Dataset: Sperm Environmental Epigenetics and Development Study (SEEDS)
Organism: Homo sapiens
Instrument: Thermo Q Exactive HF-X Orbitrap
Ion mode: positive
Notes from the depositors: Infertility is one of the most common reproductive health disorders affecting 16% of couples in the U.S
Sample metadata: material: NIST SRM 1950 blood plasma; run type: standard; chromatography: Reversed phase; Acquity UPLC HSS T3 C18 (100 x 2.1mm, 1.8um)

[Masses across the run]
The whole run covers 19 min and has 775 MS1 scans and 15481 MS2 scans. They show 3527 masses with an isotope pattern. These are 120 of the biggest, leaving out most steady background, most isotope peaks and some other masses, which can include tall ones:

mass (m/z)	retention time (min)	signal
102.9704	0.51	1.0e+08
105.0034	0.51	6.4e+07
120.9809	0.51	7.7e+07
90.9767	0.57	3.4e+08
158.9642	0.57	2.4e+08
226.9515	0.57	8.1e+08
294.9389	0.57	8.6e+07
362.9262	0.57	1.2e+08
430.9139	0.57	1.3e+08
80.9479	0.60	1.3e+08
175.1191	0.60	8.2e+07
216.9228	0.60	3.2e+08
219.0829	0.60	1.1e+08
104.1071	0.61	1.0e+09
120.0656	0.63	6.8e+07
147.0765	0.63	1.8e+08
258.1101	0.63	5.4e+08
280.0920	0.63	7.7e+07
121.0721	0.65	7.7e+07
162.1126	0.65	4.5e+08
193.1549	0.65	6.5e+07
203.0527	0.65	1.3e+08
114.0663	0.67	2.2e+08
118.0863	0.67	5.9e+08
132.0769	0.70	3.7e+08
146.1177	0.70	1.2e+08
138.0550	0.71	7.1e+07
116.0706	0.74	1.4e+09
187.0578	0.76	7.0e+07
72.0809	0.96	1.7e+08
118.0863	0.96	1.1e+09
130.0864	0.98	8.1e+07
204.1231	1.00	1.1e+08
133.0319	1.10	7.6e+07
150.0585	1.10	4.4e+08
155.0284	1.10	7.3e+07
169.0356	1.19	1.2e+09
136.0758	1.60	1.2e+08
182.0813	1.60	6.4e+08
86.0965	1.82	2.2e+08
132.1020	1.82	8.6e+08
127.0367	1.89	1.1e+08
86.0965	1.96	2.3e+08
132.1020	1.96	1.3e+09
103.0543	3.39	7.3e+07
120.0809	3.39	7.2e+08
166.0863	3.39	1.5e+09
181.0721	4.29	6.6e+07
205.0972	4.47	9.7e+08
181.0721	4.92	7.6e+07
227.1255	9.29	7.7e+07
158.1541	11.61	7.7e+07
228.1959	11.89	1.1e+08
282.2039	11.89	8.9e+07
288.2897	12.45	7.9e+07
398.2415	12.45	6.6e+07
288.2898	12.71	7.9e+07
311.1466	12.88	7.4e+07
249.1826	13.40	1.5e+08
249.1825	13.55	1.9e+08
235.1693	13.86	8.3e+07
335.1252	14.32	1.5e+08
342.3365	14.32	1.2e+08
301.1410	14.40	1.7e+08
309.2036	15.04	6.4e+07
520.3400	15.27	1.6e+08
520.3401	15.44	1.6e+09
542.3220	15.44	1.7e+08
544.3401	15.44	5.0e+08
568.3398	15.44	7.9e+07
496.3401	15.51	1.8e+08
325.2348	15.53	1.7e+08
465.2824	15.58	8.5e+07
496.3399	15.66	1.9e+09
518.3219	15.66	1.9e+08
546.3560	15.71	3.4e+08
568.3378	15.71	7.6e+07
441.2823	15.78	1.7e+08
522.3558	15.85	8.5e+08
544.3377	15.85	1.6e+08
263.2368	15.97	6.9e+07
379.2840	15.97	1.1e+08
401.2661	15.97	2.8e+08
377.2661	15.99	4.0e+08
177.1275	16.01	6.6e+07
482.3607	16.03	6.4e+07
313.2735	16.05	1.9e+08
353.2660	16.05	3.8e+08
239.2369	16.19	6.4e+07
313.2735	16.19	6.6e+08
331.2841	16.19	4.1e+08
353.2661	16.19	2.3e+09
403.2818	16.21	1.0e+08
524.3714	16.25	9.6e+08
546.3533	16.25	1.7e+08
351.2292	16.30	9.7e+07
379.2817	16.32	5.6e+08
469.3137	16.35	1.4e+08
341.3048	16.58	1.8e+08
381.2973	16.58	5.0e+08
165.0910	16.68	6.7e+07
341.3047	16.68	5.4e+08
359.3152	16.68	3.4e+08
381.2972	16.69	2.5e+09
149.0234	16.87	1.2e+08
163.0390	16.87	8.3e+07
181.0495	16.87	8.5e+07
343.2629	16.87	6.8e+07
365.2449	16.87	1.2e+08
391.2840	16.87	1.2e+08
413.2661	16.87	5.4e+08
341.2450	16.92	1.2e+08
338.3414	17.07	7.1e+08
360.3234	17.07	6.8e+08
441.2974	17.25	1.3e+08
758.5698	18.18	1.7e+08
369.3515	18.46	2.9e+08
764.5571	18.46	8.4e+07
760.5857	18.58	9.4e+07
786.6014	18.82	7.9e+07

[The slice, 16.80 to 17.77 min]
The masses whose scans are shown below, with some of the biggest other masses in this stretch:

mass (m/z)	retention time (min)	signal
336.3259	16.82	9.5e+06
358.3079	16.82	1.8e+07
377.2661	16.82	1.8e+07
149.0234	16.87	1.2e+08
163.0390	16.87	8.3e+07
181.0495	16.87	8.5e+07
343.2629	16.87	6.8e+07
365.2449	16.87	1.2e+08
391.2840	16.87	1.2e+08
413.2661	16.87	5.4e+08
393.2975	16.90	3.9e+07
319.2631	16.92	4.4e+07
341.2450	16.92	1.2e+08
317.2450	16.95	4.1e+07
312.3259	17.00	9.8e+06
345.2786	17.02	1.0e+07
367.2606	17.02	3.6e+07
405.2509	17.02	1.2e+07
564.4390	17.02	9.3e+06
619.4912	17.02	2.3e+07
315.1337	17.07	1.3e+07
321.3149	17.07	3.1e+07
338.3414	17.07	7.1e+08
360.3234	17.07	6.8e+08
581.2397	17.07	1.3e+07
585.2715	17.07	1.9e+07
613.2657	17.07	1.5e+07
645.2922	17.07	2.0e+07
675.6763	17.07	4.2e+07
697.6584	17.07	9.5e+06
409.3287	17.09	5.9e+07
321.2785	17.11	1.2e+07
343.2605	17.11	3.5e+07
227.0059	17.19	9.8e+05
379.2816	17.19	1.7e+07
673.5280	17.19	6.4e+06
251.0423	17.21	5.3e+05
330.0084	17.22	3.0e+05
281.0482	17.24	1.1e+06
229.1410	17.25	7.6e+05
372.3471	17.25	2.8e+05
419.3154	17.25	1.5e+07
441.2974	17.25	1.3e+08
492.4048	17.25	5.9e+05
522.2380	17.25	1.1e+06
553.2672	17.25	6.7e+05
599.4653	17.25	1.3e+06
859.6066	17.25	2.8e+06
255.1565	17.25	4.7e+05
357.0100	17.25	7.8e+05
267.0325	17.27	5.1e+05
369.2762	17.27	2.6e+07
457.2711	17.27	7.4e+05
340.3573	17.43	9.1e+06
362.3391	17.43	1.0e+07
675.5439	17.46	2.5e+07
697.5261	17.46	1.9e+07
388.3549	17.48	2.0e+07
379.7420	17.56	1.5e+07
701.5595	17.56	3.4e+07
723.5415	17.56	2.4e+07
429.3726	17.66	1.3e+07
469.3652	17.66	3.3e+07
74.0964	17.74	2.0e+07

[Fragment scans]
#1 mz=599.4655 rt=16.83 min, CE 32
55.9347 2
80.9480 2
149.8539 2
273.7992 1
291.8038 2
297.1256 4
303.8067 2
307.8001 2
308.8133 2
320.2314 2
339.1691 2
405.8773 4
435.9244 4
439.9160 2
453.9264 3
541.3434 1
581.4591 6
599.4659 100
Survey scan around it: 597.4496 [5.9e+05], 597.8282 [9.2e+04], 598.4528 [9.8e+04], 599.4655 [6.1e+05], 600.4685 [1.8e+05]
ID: Composition C36H64NaO5+; not identified further. This ion alone may not settle the call.

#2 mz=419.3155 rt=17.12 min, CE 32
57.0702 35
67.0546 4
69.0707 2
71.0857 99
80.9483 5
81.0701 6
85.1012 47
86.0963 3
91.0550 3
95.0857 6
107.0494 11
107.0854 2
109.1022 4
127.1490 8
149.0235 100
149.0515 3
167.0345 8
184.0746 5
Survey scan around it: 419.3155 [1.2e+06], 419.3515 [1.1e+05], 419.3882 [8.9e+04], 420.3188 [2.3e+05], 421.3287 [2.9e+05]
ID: Level 4: C26H42O4 | [M+H]+.

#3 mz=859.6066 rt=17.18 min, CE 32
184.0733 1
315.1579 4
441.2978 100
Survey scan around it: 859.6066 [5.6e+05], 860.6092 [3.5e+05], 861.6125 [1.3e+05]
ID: Elutes with scan 2, and together they fit one molecule, C26H42O4, as [M+H]+ there and [2M+Na]+ here. So this ion is probably C52H84NaO8+.

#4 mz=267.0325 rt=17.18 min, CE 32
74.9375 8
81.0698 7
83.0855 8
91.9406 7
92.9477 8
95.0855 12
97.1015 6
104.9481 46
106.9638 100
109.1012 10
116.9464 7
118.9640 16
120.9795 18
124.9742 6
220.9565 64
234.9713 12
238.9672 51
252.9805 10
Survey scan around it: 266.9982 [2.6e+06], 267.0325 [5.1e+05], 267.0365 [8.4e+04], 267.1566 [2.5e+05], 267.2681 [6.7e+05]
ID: Reads as inorganic or metal-containing ion. (p = 0.80) The spectrum may be mixed.

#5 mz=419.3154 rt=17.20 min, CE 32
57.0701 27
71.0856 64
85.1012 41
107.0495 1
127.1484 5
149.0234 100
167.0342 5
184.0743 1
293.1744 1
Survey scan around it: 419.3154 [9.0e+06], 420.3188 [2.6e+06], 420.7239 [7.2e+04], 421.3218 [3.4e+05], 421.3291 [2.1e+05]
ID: Best formula C26H42O4 as [M+H]+; not identified further.

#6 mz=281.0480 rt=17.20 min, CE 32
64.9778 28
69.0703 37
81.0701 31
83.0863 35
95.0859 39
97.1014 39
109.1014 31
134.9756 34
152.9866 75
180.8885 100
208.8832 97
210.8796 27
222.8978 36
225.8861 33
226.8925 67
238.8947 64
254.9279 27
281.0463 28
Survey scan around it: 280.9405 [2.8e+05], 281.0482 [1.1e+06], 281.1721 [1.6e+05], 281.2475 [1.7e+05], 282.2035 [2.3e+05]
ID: Reads as inorganic or metal-containing ion. (p = 0.80)

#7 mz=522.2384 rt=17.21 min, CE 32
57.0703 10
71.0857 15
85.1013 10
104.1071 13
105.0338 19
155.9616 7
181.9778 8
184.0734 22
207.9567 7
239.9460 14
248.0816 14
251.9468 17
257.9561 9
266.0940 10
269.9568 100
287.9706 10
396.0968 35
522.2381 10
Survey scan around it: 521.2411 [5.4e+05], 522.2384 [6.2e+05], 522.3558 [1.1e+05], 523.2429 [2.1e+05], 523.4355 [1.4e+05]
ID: By mass alone: 104.1071 C5H14NO+, 85.1013 C6H13+, 71.0857 C5H11+, 57.0703 C4H9+. No formula scored well. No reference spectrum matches.

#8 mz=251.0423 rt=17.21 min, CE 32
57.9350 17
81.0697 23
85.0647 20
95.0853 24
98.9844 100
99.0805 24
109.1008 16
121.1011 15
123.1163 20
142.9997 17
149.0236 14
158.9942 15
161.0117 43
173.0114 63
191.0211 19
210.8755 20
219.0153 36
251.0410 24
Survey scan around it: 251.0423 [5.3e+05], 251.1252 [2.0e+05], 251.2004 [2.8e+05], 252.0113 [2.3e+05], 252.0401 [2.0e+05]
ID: Losses from the precursor: CH4O to 219.0153. By mass alone: 99.0805 C6H11O+, 85.0647 C5H9O+. No formula scored well. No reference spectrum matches. The spectrum may be mixed.

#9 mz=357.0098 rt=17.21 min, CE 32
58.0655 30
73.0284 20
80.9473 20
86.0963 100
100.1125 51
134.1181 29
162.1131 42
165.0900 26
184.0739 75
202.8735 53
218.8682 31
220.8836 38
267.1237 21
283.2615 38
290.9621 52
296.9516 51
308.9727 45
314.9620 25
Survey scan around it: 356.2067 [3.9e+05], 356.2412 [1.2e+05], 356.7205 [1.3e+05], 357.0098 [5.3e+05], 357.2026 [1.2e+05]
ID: Reads as inorganic or metal-containing ion. (p = 0.80)

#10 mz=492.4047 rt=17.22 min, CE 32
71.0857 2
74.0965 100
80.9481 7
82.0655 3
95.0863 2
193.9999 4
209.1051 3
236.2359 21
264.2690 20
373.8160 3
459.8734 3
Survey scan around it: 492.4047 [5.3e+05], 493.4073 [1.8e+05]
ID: By mass alone: 74.0965 C4H12N+. Formula candidates: C30H54NO4+ 0.75. If right, neutral C30H53NO4, [M+H]+. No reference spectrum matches.

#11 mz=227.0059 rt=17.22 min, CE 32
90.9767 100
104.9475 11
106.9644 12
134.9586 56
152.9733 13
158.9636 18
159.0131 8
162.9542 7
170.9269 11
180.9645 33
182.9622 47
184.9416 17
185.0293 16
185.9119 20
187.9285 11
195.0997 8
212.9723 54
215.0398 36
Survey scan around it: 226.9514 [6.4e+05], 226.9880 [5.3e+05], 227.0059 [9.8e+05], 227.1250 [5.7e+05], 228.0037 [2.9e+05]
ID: Reads as inorganic or metal-containing ion. (p = 0.80) The spectrum may be mixed.

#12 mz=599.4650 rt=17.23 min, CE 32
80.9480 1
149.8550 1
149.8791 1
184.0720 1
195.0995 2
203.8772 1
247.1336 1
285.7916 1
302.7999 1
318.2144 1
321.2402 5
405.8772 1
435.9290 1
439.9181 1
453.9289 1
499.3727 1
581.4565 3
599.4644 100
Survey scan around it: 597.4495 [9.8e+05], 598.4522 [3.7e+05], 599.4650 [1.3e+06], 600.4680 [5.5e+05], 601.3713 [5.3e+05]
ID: Ion formula probably C36H64NaO5+. This scan alone may not settle the call.

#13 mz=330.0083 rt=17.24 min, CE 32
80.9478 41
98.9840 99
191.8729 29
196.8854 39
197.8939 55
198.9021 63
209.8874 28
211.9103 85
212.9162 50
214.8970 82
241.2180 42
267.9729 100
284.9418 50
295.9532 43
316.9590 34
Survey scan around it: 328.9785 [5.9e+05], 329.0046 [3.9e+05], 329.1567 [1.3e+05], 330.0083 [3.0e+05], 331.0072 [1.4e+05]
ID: Reads as inorganic or metal-containing ion. (p = 0.80)

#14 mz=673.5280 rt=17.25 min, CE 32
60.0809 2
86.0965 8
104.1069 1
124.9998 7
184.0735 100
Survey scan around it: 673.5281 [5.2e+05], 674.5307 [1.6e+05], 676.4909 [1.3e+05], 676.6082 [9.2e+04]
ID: Fragments are those of a sphingomyelin. Mass fits SM 32:2;O2, C37H73N2O6P, as [M+H]+. Sum composition; the individual chains are not resolved.

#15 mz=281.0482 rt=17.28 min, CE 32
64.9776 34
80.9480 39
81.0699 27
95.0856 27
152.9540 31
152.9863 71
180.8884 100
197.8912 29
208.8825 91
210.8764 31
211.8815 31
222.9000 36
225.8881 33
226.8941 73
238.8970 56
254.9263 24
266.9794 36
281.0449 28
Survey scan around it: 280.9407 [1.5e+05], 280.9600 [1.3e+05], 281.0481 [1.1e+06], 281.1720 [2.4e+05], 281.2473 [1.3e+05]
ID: Reads as inorganic or metal-containing ion. (p = 0.80)

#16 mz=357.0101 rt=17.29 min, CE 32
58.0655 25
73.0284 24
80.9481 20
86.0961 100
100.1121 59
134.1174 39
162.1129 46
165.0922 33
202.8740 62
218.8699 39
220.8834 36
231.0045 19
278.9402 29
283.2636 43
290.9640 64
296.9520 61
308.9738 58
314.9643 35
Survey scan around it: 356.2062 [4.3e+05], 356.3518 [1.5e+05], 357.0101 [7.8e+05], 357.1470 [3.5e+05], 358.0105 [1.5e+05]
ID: Reads as inorganic or metal-containing ion. (p = 0.80)

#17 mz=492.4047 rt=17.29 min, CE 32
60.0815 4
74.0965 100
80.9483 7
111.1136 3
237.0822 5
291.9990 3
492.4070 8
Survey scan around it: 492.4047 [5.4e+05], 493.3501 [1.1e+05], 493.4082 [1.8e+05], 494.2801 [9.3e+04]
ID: By mass alone: 74.0965 C4H12N+. Formula candidates: C30H54NO4+ 0.51. If right, neutral C30H53NO4, [M+H]+. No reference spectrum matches.

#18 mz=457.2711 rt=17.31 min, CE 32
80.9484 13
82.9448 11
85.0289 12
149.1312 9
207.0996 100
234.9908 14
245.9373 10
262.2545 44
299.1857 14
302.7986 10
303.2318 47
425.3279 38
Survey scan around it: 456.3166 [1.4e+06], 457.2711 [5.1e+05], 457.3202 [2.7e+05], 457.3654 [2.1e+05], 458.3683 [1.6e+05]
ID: Elutes with scan 2, and together they fit one molecule, C26H42O4, as [M+H]+ there and [M+K]+ here. The ion is then C26H42KO4+.

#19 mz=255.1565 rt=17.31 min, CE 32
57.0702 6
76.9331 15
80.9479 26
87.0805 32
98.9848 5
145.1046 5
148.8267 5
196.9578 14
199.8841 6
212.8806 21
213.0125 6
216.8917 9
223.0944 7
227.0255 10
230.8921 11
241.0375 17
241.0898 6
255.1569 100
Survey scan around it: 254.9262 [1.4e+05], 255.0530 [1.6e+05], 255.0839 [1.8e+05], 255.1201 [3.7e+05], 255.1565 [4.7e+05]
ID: By mass alone: 87.0805 C5H11O+, 57.0702 C4H9+. No formula scored well. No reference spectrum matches. The spectrum may be mixed.

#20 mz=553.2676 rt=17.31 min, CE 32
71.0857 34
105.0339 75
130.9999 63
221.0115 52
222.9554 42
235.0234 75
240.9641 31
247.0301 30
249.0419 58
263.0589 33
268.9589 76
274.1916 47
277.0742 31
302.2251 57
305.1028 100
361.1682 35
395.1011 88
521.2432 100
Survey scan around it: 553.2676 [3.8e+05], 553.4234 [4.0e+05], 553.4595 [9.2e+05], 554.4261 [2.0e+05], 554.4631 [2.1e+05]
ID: By mass alone: 71.0857 C5H11+. No formula scored well. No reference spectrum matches. The spectrum may be mixed.

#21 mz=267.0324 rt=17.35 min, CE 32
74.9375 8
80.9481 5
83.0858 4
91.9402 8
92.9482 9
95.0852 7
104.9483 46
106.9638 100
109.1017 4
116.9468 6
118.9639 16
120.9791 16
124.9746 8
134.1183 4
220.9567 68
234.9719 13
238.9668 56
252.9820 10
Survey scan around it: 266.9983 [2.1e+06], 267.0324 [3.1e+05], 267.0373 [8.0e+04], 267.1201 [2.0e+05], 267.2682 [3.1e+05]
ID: Reads as inorganic or metal-containing ion. (p = 0.80) The spectrum may be mixed.

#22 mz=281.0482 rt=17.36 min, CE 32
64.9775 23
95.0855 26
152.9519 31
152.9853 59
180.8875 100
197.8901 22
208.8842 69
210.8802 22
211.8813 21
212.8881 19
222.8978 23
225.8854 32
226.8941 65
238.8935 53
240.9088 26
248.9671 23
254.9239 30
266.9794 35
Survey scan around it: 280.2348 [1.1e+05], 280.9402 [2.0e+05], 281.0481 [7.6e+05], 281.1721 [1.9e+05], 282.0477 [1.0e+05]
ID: Reads as inorganic or metal-containing ion. (p = 0.80)

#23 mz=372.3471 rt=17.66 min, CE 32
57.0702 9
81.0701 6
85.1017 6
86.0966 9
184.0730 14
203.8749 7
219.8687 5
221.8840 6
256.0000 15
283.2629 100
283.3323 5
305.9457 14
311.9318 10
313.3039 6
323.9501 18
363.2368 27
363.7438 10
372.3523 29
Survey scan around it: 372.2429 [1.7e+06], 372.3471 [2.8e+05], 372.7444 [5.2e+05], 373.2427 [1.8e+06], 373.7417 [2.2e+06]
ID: Ion formula probably C22H46NO3+. (p = 0.65) The spectrum may be mixed.

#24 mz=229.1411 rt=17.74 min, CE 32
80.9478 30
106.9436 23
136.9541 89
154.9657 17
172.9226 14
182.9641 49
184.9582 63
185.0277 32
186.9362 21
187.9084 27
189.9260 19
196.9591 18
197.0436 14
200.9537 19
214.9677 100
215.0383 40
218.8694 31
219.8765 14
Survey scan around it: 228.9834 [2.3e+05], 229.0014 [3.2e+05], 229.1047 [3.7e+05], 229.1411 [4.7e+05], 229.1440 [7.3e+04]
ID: Reads as inorganic or metal-containing ion. (p = 0.80) The spectrum may be mixed.

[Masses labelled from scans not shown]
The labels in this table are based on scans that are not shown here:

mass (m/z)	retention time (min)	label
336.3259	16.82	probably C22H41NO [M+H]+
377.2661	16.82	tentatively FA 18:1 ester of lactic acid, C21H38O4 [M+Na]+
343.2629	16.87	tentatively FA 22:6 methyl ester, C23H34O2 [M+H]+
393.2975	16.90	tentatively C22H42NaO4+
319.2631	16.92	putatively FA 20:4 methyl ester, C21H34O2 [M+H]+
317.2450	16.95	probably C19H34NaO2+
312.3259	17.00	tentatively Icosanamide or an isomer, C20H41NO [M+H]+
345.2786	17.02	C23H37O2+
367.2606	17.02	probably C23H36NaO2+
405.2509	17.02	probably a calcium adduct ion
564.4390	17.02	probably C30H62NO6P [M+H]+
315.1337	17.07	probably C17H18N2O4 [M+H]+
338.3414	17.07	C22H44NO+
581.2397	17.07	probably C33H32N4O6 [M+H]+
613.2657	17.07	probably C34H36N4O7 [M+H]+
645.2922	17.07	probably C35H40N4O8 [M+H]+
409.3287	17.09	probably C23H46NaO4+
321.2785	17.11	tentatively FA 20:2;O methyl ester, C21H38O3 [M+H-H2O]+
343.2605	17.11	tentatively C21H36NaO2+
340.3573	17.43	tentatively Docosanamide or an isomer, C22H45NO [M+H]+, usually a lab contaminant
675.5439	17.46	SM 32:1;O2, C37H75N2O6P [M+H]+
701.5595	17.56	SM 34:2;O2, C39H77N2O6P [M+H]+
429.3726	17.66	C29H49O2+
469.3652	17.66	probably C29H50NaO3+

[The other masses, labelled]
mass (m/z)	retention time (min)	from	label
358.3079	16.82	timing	probably [M+Na]+ of the molecule that gives 336.3259 (C22H41NO)
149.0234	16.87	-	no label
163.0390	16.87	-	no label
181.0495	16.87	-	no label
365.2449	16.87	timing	probably [M+Na]+ of the molecule that gives 343.2629 (tentatively FA 22:6 methyl ester)
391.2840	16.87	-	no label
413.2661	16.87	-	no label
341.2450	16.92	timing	probably [M+Na]+ of the molecule that gives 319.2631 (putatively FA 20:4 methyl ester)
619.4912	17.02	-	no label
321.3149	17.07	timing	probably [M+H-NH3]+ of the molecule that gives 338.3414 (C22H43NO)
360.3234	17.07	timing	probably [M+Na]+ of the molecule that gives 338.3414 (C22H43NO)
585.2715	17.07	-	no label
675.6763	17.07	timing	probably [2M+H]+ of the molecule that gives 338.3414 (C22H43NO)
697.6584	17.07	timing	probably [2M+Na]+ of the molecule that gives 338.3414 (C22H43NO)
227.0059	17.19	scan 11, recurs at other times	probably an inorganic or metal-containing ion (perhaps background, or a peak's tail)
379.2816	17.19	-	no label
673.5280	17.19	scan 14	SM 32:2;O2, C37H73N2O6P [M+H]+
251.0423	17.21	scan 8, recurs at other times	no label (perhaps background, or a peak's tail)
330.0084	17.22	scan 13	probably an inorganic or metal-containing ion
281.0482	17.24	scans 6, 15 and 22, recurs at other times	probably an inorganic or metal-containing ion (perhaps background, or a peak's tail)
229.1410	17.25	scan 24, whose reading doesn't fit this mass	no label
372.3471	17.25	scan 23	tentatively C22H46NO3+ (the spectrum may be mixed)
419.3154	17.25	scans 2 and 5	probably C26H42O4 [M+H]+
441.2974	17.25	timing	probably [M+Na]+ of the molecule that gives 419.3154 (C26H42O4)
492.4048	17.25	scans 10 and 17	no label
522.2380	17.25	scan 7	no label
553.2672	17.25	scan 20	no label
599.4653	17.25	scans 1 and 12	probably C36H64NaO5+
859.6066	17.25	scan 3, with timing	probably [2M+Na]+ of the molecule that gives 419.3154 (C26H42O4)
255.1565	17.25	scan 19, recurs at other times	no label (perhaps background, or a peak's tail)
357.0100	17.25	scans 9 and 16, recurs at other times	probably an inorganic or metal-containing ion (perhaps background, or a peak's tail)
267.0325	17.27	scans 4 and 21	probably an inorganic or metal-containing ion
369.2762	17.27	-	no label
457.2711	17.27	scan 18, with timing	probably [M+K]+ of the molecule that gives 419.3154 (C26H42O4)
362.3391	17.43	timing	probably [M+Na]+ of the molecule that gives 340.3573 (tentatively Docosanamide or an isomer), usually a lab contaminant
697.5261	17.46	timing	probably [M+Na]+ of the molecule that gives 675.5439 (SM 32:1;O2)
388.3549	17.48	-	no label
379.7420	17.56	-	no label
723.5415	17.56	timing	probably [M+Na]+ of the molecule that gives 701.5595 (SM 34:2;O2)
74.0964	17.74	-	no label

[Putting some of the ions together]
- At 16.82 min, 2 masses probably come from one molecule, C22H41NO: 336.3259 [M+H]+ and 358.3079 [M+Na]+.
- At 16.87 min, 2 masses probably come from one molecule, tentatively FA 22:6 methyl ester (C23H34O2): 343.2629 [M+H]+ and 365.2449 [M+Na]+.
- At 16.92 min, 2 masses probably come from one molecule, putatively FA 20:4 methyl ester (C21H34O2): 319.2631 [M+H]+ and 341.2450 [M+Na]+.
- At 17.07 min, 5 masses probably come from one molecule, C22H43NO: 338.3414 [M+H]+, 360.3234 [M+Na]+, 675.6763 [2M+H]+, 697.6584 [2M+Na]+ and 321.3149 [M+H-NH3]+.
- At 17.25 min, 4 masses probably come from one molecule, C26H42O4: 419.3154 [M+H]+, 441.2974 [M+Na]+, 457.2711 [M+K]+ and 859.6066 [2M+Na]+.
- At 17.43 min, 2 masses probably come from one molecule, tentatively Docosanamide or an isomer (C22H45NO), usually a lab contaminant: 340.3573 [M+H]+ and 362.3391 [M+Na]+.
- At 17.46 min, 2 masses probably come from one molecule, SM 32:1;O2 (C37H75N2O6P): 675.5439 [M+H]+ and 697.5261 [M+Na]+.
- At 17.56 min, 2 masses probably come from one molecule, SM 34:2;O2 (C39H77N2O6P): 701.5595 [M+H]+ and 723.5415 [M+Na]+.